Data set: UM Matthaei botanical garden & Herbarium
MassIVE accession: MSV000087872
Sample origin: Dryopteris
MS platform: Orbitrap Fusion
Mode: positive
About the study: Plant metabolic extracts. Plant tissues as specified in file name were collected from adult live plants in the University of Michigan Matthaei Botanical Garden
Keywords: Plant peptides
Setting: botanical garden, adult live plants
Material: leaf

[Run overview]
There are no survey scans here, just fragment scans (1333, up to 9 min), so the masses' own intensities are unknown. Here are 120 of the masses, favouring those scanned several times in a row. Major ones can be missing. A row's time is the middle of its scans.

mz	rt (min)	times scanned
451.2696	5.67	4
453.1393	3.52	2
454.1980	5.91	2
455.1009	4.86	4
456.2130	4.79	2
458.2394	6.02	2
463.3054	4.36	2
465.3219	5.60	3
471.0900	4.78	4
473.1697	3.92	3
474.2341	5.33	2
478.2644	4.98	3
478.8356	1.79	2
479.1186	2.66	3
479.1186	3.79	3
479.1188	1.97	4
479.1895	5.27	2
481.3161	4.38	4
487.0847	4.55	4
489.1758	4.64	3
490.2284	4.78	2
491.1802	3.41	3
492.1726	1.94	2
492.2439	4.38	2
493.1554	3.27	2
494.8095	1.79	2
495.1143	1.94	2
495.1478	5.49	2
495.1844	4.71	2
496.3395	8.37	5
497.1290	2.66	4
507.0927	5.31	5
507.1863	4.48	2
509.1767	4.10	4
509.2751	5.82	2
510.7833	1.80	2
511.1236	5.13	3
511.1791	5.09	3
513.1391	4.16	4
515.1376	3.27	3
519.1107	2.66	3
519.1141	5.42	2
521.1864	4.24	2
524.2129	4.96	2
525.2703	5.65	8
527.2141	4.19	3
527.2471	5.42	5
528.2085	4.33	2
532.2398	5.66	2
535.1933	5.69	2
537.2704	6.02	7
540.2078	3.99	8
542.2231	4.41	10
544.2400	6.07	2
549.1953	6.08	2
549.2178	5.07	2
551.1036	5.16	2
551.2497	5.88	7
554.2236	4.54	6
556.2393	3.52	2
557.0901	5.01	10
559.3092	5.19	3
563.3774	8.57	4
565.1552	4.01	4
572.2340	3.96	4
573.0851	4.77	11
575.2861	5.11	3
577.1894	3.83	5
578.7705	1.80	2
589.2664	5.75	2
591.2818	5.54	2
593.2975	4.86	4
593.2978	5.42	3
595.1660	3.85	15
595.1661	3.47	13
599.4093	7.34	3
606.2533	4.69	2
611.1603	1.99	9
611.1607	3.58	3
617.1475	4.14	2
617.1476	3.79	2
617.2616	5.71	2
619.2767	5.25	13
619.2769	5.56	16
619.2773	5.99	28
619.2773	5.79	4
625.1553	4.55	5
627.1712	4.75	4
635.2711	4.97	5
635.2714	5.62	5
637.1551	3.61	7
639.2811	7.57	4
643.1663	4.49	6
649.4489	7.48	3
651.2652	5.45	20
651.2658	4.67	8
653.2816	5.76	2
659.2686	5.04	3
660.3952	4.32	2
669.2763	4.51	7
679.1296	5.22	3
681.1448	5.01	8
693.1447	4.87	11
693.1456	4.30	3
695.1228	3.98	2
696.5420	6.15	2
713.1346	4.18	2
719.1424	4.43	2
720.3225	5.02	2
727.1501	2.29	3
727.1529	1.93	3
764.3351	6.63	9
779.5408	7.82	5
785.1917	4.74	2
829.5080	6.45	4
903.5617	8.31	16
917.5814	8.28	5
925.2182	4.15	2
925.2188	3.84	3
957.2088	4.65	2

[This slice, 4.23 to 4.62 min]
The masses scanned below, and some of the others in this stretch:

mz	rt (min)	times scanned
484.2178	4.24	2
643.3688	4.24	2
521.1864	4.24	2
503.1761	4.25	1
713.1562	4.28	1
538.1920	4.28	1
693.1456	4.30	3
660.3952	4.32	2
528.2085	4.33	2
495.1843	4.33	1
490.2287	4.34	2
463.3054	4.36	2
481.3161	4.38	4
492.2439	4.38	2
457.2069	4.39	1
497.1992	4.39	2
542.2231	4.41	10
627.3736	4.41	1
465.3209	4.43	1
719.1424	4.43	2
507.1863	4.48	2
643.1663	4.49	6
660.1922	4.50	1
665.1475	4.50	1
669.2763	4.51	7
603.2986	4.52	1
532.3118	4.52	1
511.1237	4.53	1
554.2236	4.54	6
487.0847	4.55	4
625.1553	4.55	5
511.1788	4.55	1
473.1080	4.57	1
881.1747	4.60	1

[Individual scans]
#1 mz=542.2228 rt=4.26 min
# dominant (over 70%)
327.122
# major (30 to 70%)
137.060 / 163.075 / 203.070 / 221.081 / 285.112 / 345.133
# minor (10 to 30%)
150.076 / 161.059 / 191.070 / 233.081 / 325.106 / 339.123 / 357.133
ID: Likely formula C25H32O12 ([M+NH4]+, ion C25H36NO12+). Confidence 0.98.
Peaks: m/z 137.060 C8H9O2+; m/z 150.076 C5H12NO4+; m/z 161.059 C10H9O2+; m/z 163.075 C10H11O2+; m/z 191.070 C11H11O3+; m/z 203.070 C12H11O3+; m/z 221.081 C12H13O4+; m/z 233.081 C13H13O4+; m/z 285.112 C17H17O4+; m/z 345.133 C19H21O6+

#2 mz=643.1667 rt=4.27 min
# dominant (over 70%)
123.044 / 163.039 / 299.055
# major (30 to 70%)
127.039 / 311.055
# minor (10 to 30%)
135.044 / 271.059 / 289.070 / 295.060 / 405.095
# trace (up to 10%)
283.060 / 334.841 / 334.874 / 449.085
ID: Likely formula C31H30O15 ([M+H]+, ion C31H31O15+). Confidence 0.95.
Peaks: m/z 123.044 C7H7O2+; m/z 127.039 C6H7O3+; m/z 135.044 C8H7O2+; m/z 163.039 C9H7O3+; m/z 283.060 C16H11O5+; m/z 289.070 C15H13O6+; m/z 295.060 C17H11O5+; m/z 299.055 C16H11O6+; m/z 311.055 C17H11O6+; m/z 449.085 C24H17O9+

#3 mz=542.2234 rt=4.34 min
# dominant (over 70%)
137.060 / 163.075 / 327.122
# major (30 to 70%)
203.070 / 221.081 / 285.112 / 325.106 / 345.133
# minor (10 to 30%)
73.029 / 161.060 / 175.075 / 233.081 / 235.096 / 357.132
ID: Likely formula C25H32O12 ([M+NH4]+, ion C25H36NO12+). Confidence 0.99.
Peaks: m/z 73.029 C3H5O2+; m/z 137.060 C8H9O2+; m/z 161.060 C10H9O2+; m/z 163.075 C10H11O2+; m/z 175.075 C11H11O2+; m/z 203.070 C12H11O3+; m/z 221.081 C12H13O4+; m/z 233.081 C13H13O4+; m/z 235.096 C13H15O4+; m/z 285.112 C17H17O4+; m/z 345.133 C19H21O6+

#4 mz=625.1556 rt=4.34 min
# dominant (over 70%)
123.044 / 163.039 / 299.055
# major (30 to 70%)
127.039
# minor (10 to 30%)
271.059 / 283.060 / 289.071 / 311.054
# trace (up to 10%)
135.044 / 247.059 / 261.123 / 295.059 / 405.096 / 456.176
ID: Appears at about the same time as scan 2, and the two masses fit one molecule, C31H30O15, as [M+H]+ there and [M+H-H2O]+ here. That would make the ion C31H29O14+.
Peaks: m/z 123.044 C7H7O2+; m/z 127.039 C6H7O3+; m/z 135.044 C8H7O2+; m/z 163.039 C9H7O3+; m/z 271.059 C15H11O5+; m/z 283.060 C16H11O5+; m/z 289.071 C15H13O6+; m/z 295.059 C17H11O5+; m/z 299.055 C16H11O6+; m/z 405.096 C23H17O7+

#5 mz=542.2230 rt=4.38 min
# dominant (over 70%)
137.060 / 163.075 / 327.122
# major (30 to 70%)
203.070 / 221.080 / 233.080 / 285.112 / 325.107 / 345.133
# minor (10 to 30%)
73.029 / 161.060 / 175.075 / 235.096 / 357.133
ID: Likely formula C25H32O12 ([M+NH4]+, ion C25H36NO12+). Confidence 0.99.
Peaks: m/z 73.029 C3H5O2+; m/z 137.060 C8H9O2+; m/z 161.060 C10H9O2+; m/z 163.075 C10H11O2+; m/z 175.075 C11H11O2+; m/z 203.070 C12H11O3+; m/z 221.080 C12H13O4+; m/z 233.080 C13H13O4+; m/z 235.096 C13H15O4+; m/z 285.112 C17H17O4+; m/z 345.133 C19H21O6+

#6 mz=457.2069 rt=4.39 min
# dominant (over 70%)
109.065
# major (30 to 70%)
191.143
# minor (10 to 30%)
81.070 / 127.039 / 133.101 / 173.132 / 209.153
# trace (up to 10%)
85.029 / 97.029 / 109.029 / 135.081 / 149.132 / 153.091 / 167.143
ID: The ion is C22H33O10+. Confidence 0.99.
Peaks: m/z 81.070 C6H9+; m/z 85.029 C4H5O2+; m/z 97.029 C5H5O2+; m/z 109.029 C6H5O2+; m/z 109.065 C7H9O+; m/z 127.039 C6H7O3+; m/z 133.101 C10H13+; m/z 135.081 C9H11O+; m/z 149.132 C11H17+; m/z 153.091 C9H13O2+; m/z 167.143 C11H19O+; m/z 173.132 C13H17+; m/z 191.143 C13H19O+; m/z 209.153 C13H21O2+

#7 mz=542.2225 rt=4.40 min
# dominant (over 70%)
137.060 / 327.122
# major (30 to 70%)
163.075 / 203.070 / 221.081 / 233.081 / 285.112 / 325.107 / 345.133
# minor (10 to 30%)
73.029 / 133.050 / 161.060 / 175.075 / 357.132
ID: Likely formula C25H32O12 ([M+NH4]+, ion C25H36NO12+). Confidence 0.99.
Peaks: m/z 73.029 C3H5O2+; m/z 133.050 C5H9O4+; m/z 137.060 C8H9O2+; m/z 161.060 C10H9O2+; m/z 163.075 C10H11O2+; m/z 175.075 C11H11O2+; m/z 203.070 C12H11O3+; m/z 221.081 C12H13O4+; m/z 233.081 C13H13O4+; m/z 285.112 C17H17O4+; m/z 345.133 C19H21O6+

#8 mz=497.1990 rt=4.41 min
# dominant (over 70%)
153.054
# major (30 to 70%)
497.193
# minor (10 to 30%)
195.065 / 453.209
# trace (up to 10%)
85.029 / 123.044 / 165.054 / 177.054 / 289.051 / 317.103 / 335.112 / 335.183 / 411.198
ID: Neutral losses: CO2 to 453.209. Low-mass fragments fit 153.054 C8H9O3+, 123.044 C7H7O2+. Formula: undetermined. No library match.

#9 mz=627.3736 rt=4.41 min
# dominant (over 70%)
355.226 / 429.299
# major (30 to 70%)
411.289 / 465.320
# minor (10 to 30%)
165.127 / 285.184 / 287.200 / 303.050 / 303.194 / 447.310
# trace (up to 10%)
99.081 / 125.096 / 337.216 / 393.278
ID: [M+H]+ of C33H54O11; a weak lead is CC(C)(CCC(O)C(C)(O)C1CCC2(O)C3=CC(=O)C4CC(O)CCC4(C)C3CCC12C)OC1OC(CO)C(O)C(O)C1O or something close to it. Confidence 0.50. Likely class: Steroids and steroid derivatives.
Peaks: m/z 99.081 C6H11O+; m/z 125.096 C8H13O+; m/z 165.127 C11H17O+; m/z 285.184 C19H25O2+; m/z 287.200 C19H27O2+; m/z 303.050 C15H11O7+; m/z 337.216 C23H29O2+; m/z 429.299 C27H41O4+; m/z 447.310 C27H43O5+; m/z 465.320 C27H45O6+

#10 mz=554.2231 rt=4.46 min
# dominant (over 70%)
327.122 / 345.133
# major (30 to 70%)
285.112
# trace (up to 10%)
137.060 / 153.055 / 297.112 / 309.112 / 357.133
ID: Likely formula C26H32O12 ([M+NH4]+, ion C26H36NO12+). Confidence 1.00. Likely class: 2-arylbenzofuran flavonoids.
Peaks: m/z 137.060 C8H9O2+; m/z 285.112 C17H17O4+; m/z 327.122 C19H19O5+; m/z 345.133 C19H21O6+; m/z 357.133 C20H21O6+

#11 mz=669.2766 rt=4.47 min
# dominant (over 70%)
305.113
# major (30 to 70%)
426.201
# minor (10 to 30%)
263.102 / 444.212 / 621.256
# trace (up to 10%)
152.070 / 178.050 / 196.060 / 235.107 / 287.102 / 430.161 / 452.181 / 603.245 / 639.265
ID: Ranked ion formulas (unconfirmed): C33H41N4O11+ 0.08. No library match.

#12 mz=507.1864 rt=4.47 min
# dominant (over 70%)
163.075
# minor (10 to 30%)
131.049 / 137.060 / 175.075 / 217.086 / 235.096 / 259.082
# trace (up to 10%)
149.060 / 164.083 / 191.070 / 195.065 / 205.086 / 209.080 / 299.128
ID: This mass peaks at the same time as that of scan 1, and the two masses fit one molecule, C25H32O12, as [M+NH4]+ there and [M+H-H2O]+ here. So this ion is probably C25H31O11+.
Peaks: m/z 131.049 C9H7O+; m/z 137.060 C8H9O2+; m/z 149.060 C9H9O2+; m/z 163.075 C10H11O2+; m/z 175.075 C11H11O2+; m/z 191.070 C11H11O3+; m/z 195.065 C10H11O4+; m/z 205.086 C12H13O3+; m/z 217.086 C13H13O3+; m/z 235.096 C13H15O4+; m/z 259.082 C11H15O7+; m/z 299.128 C18H19O4+

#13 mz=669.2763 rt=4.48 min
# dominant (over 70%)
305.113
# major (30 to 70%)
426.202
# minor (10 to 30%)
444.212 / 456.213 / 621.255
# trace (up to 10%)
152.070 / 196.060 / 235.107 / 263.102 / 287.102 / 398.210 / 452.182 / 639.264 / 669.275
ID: Best ion formula, uncertain: C33H41N4O11+. Another ion of the same compound would help confirm this. Confidence 0.68.
Peaks: m/z 196.060 C9H10NO4+; m/z 263.102 C13H15N2O4+; m/z 287.102 C15H15N2O4+; m/z 305.113 C15H17N2O5+; m/z 426.202 C23H28N3O5+; m/z 444.212 C23H30N3O6+; m/z 452.182 C24H26N3O6+; m/z 456.213 C24H30N3O6+; m/z 621.255 C32H37N4O9+; m/z 639.264 C32H39N4O10+; m/z 669.275 precursor

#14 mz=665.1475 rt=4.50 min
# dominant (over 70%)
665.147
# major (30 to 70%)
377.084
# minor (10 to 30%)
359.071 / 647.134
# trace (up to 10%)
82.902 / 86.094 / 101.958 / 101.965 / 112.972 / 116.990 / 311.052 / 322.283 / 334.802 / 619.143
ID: This mass peaks at the same time as that of scan 2, and together they fit one molecule, C31H30O15, as [M+H]+ there and [M+Na]+ here. The ion is then C31H30NaO15+.
Peaks: m/z 311.052 C15H12NaO6+; m/z 377.084 C16H18NaO9+; m/z 619.143 C30H28NaO13+; m/z 665.147 precursor

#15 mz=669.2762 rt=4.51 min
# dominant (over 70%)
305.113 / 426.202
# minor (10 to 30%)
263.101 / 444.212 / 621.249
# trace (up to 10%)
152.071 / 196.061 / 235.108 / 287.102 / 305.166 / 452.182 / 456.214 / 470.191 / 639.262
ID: Best ion formula, uncertain: C32H45O15+. This scan alone may not settle the call. Some main peaks are unassigned, so the spectrum may be mixed.

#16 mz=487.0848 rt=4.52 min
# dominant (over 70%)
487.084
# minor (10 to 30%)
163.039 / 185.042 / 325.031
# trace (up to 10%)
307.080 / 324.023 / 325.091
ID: Hyperoside, O=c1c(OC2OC(CO)C(O)C(O)C2O)c(-c2ccc(O)c(O)c2)oc2cc(O)cc(O)c12 or a close isomer (C21H20O12, [M+Na]+). Confidence 0.95. Likely class: Flavonoids.
Candidates for C21H20O12 [M+Na]+, with the chance of each: 0.30 Hyperoside, O=c1c(OC2OC(CO)C(O)C(O)C2O)c(-c2ccc(O)c(O)c2)oc2cc(O)cc(O)c12; 0.09 Isoquercitroside, O=c1c(OC2OC(C(O)CO)C(O)C2O)c(-c2ccc(O)c(O)c2)oc2cc(O)cc(O)c12; 0.03 O=c1c(OC2OC(CO)C(O)C(O)C2O)c(-c2cc(O)cc(O)c2)oc2cc(O)cc(O)c12; 0.58 not listed
Peaks: m/z 163.039 C9H7O3+; m/z 185.042 C6H10NaO5+; m/z 307.080 C15H15O7+; m/z 325.031 C15H10NaO7+; m/z 487.084 precursor

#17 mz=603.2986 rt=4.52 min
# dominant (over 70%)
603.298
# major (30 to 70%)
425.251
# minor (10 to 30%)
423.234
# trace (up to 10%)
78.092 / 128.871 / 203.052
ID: Likely formula C27H48O13 ([M+Na]+, ion C27H48NaO13+). Confidence 0.98.
Candidates for C27H48O13 [M+Na]+, with the chance of each: 0.13 C=CC(C)(CCC=C(C)CCC(OC1OC(CO)C(O)C(O)C1O)C(C)(C)O)OC1OC(CO)C(O)C(O)C1O (in silico); 0.05 C=CC(C)(CCC=C(C)CCC(O)C(C)(C)OC1OC(CO)C(O)C(O)C1O)OC1OC(CO)C(O)C(O)C1O (in silico); 0.82 not listed
Peaks: m/z 203.052 C6H12NaO6+; m/z 423.234 C21H36NaO7+; m/z 425.251 C21H38NaO7+; m/z 603.298 precursor

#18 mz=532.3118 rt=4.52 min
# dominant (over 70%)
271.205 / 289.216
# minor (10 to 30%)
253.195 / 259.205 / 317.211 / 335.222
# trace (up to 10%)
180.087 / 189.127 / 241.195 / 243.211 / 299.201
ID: Level 3: C26H42O10 | [M+NH4]+ | CC1(CCOC2OC(CO)C(O)C(O)C2O)CCC23OC2(C1)C(O)CC1C(C)(C(=O)O)CCCC13C or isomer. Compound class: Fatty Acyls.
Peaks: m/z 253.195 C19H25+; m/z 271.205 C19H27O+; m/z 289.216 C19H29O2+; m/z 335.222 C20H31O4+

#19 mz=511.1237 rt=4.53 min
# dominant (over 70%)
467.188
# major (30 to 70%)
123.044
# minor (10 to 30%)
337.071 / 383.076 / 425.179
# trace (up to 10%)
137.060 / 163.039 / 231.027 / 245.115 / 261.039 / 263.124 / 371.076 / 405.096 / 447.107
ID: Best ion formula, uncertain: C26H23O11+. Another ion of the same compound would help confirm this.

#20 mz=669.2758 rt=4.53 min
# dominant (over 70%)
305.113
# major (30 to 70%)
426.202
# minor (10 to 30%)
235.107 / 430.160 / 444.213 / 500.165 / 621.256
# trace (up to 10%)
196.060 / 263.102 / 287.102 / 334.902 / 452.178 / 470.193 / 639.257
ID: Best ion formula, uncertain: C32H45O15+. This scan alone may not settle the call. Some main peaks are unassigned, so the spectrum may be mixed.

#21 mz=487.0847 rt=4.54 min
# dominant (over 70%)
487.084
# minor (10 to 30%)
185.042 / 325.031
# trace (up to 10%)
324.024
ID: [M+Na]+ of C21H20O12; a weak lead is Hyperoside, O=c1c(OC2OC(CO)C(O)C(O)C2O)c(-c2ccc(O)c(O)c2)oc2cc(O)cc(O)c12 or something close to it. Confidence 0.65. Likely class: Flavonoids.
Peaks: m/z 185.042 C6H10NaO5+; m/z 324.024 C15H9NaO7+•; m/z 325.031 C15H10NaO7+; m/z 487.084 precursor

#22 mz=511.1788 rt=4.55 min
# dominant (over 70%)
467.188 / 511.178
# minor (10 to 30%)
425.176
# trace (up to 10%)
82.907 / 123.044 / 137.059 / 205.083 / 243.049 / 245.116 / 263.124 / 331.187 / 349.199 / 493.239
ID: Likely formula C22H32O12 ([M+Na]+, ion C22H32NaO12+). Confidence 0.94.
Peaks: m/z 263.124 C13H20NaO4+; m/z 331.187 C18H28NaO4+; m/z 349.199 C18H30NaO5+; m/z 467.188 C21H32NaO10+; m/z 511.178 precursor

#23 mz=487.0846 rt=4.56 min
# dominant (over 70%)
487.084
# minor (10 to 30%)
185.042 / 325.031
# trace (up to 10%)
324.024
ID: [M+Na]+ of C21H20O12; a weak lead is Hyperoside, O=c1c(OC2OC(CO)C(O)C(O)C2O)c(-c2ccc(O)c(O)c2)oc2cc(O)cc(O)c12 or something close to it. Confidence 0.65. Likely class: Flavonoids.
Peaks: m/z 185.042 C6H10NaO5+; m/z 324.024 C15H9NaO7+•; m/z 325.031 C15H10NaO7+; m/z 487.084 precursor

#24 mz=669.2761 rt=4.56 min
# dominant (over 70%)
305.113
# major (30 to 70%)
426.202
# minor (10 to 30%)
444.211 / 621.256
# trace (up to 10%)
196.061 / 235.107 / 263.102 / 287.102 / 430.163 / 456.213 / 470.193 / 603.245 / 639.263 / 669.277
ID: Best ion formula, uncertain: C32H45O15+. This scan alone may not settle the call. Some main peaks are unassigned, so the spectrum may be mixed.

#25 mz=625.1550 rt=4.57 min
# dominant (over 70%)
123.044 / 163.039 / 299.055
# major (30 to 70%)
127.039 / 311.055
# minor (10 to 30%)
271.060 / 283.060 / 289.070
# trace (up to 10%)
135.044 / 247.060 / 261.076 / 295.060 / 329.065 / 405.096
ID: This mass peaks at the same time as that of scan 2, and the two masses fit one molecule, C31H30O15, as [M+H]+ there and [M+H-H2O]+ here. So this ion is probably C31H29O14+.
Peaks: m/z 123.044 C7H7O2+; m/z 127.039 C6H7O3+; m/z 135.044 C8H7O2+; m/z 163.039 C9H7O3+; m/z 247.060 C13H11O5+; m/z 261.076 C14H13O5+; m/z 271.060 C15H11O5+; m/z 283.060 C16H11O5+; m/z 289.070 C15H13O6+; m/z 295.060 C17H11O5+; m/z 299.055 C16H11O6+; m/z 311.055 C17H11O6+; m/z 329.065 C17H13O7+; m/z 405.096 C23H17O7+

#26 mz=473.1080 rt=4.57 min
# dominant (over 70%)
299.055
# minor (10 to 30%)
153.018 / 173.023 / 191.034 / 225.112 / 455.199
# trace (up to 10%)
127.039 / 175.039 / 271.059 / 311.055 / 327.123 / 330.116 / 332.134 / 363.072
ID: Best ion formula, uncertain: C23H21O11+. Confidence 0.61.
Peaks: m/z 127.039 C6H7O3+; m/z 153.018 C7H5O4+; m/z 175.039 C10H7O3+; m/z 191.034 C10H7O4+; m/z 271.059 C15H11O5+; m/z 299.055 C16H11O6+; m/z 311.055 C17H11O6+; m/z 327.123 C19H19O5+; m/z 363.072 C17H15O9+

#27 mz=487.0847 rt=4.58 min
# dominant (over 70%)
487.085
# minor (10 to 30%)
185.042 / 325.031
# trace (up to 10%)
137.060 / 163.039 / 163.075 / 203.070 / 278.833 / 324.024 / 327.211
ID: [M+Na]+ of C21H20O12; a weak lead is Hyperoside, O=c1c(OC2OC(CO)C(O)C(O)C2O)c(-c2ccc(O)c(O)c2)oc2cc(O)cc(O)c12 or something close to it. Confidence 0.64. Likely class: Flavonoids.
Peaks: m/z 137.060 C8H9O2+; m/z 163.039 C9H7O3+; m/z 185.042 C6H10NaO5+; m/z 203.070 C12H11O3+; m/z 324.024 C15H9NaO7+•; m/z 325.031 C15H10NaO7+; m/z 487.085 precursor

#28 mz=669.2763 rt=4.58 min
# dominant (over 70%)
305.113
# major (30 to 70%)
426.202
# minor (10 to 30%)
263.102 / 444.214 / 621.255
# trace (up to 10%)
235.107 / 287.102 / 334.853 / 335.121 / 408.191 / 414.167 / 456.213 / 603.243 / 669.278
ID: Best ion formula, uncertain: C32H45O15+. This scan alone may not settle the call. Some main peaks are unassigned, so the spectrum may be mixed.

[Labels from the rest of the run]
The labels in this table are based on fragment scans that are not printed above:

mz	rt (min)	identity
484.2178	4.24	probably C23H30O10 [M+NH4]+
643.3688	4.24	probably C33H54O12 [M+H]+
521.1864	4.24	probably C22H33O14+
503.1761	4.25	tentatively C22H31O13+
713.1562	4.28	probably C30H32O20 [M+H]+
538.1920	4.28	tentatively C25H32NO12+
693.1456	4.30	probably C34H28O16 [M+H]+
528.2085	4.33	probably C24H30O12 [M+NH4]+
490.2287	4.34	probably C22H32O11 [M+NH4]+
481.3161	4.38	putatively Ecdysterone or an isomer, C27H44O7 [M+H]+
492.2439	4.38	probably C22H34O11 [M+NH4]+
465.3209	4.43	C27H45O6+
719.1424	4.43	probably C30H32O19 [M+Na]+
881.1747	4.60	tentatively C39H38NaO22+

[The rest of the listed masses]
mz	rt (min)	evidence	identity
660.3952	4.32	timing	probably [M+NH4]+ of the molecule that gives 643.3688 (C33H54O12)
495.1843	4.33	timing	probably [M+Na]+ of the molecule that gives 490.2287 (C22H32O11)
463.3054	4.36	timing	probably [M+H-H2O]+ of the molecule that gives 481.3161 (putatively Ecdysterone or an isomer)
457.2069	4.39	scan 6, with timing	probably [M+H-H2O]+ of the molecule that gives 492.2439 (C22H34O11)
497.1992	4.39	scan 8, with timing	probably [M+Na]+ of the molecule that gives 492.2439 (C22H34O11)
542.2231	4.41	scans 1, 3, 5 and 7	probably C25H32O12 [M+NH4]+
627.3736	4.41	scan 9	tentatively CC(C)(CCC(O)C(C)(O)C1CCC2(O)C3=CC(=O)C4CC(O)CCC4(C)C3CCC12C)OC1OC(CO)C(O)C(O)C1O or an isomer, C33H54O11 [M+H]+
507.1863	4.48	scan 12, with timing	probably [M+H-H2O]+ of the molecule that gives 542.2231 (C25H32O12)
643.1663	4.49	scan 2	probably C31H30O15 [M+H]+
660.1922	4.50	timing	probably [M+NH4]+ of the molecule that gives 643.1663 (C31H30O15)
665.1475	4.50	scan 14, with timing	probably [M+Na]+ of the molecule that gives 643.1663 (C31H30O15)
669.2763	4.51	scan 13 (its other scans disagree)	tentatively C33H41N4O11+
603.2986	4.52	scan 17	probably C27H48O13 [M+Na]+
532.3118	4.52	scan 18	tentatively CC1(CCOC2OC(CO)C(O)C(O)C2O)CCC23OC2(C1)C(O)CC1C(C)(C(=O)O)CCCC13C or an isomer, C26H42O10 [M+NH4]+
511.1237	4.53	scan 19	tentatively C26H23O11+
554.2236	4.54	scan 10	probably C26H32O12 [M+NH4]+
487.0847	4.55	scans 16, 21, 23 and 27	Hyperoside or an isomer, C21H20O12 [M+Na]+
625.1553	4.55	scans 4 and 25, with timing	probably [M+H-H2O]+ of the molecule that gives 643.1663 (C31H30O15)
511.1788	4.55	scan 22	probably C22H32O12 [M+Na]+
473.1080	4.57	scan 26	tentatively C23H21O11+

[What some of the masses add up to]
- At 4.24 min, 2 masses probably come from one molecule, C33H54O12: 643.3688 [M+H]+ and 660.3952 [M+NH4]+.
- At 4.34 min, 2 masses probably come from one molecule, C22H32O11: 490.2287 [M+NH4]+ and 495.1843 [M+Na]+.
- At 4.38 min, 2 masses probably come from one molecule, putatively Ecdysterone or an isomer (C27H44O7): 481.3161 [M+H]+ and 463.3054 [M+H-H2O]+.
- At 4.38 min, 3 masses probably come from one molecule, C22H34O11: 492.2439 [M+NH4]+, 497.1992 [M+Na]+ and 457.2069 [M+H-H2O]+.
- At 4.41 min, 2 masses probably come from one molecule, C25H32O12: 542.2231 [M+NH4]+ and 507.1863 [M+H-H2O]+.
- At 4.49 min, 4 masses probably come from one molecule, C31H30O15: 643.1663 [M+H]+, 665.1475 [M+Na]+, 660.1922 [M+NH4]+ and 625.1553 [M+H-H2O]+.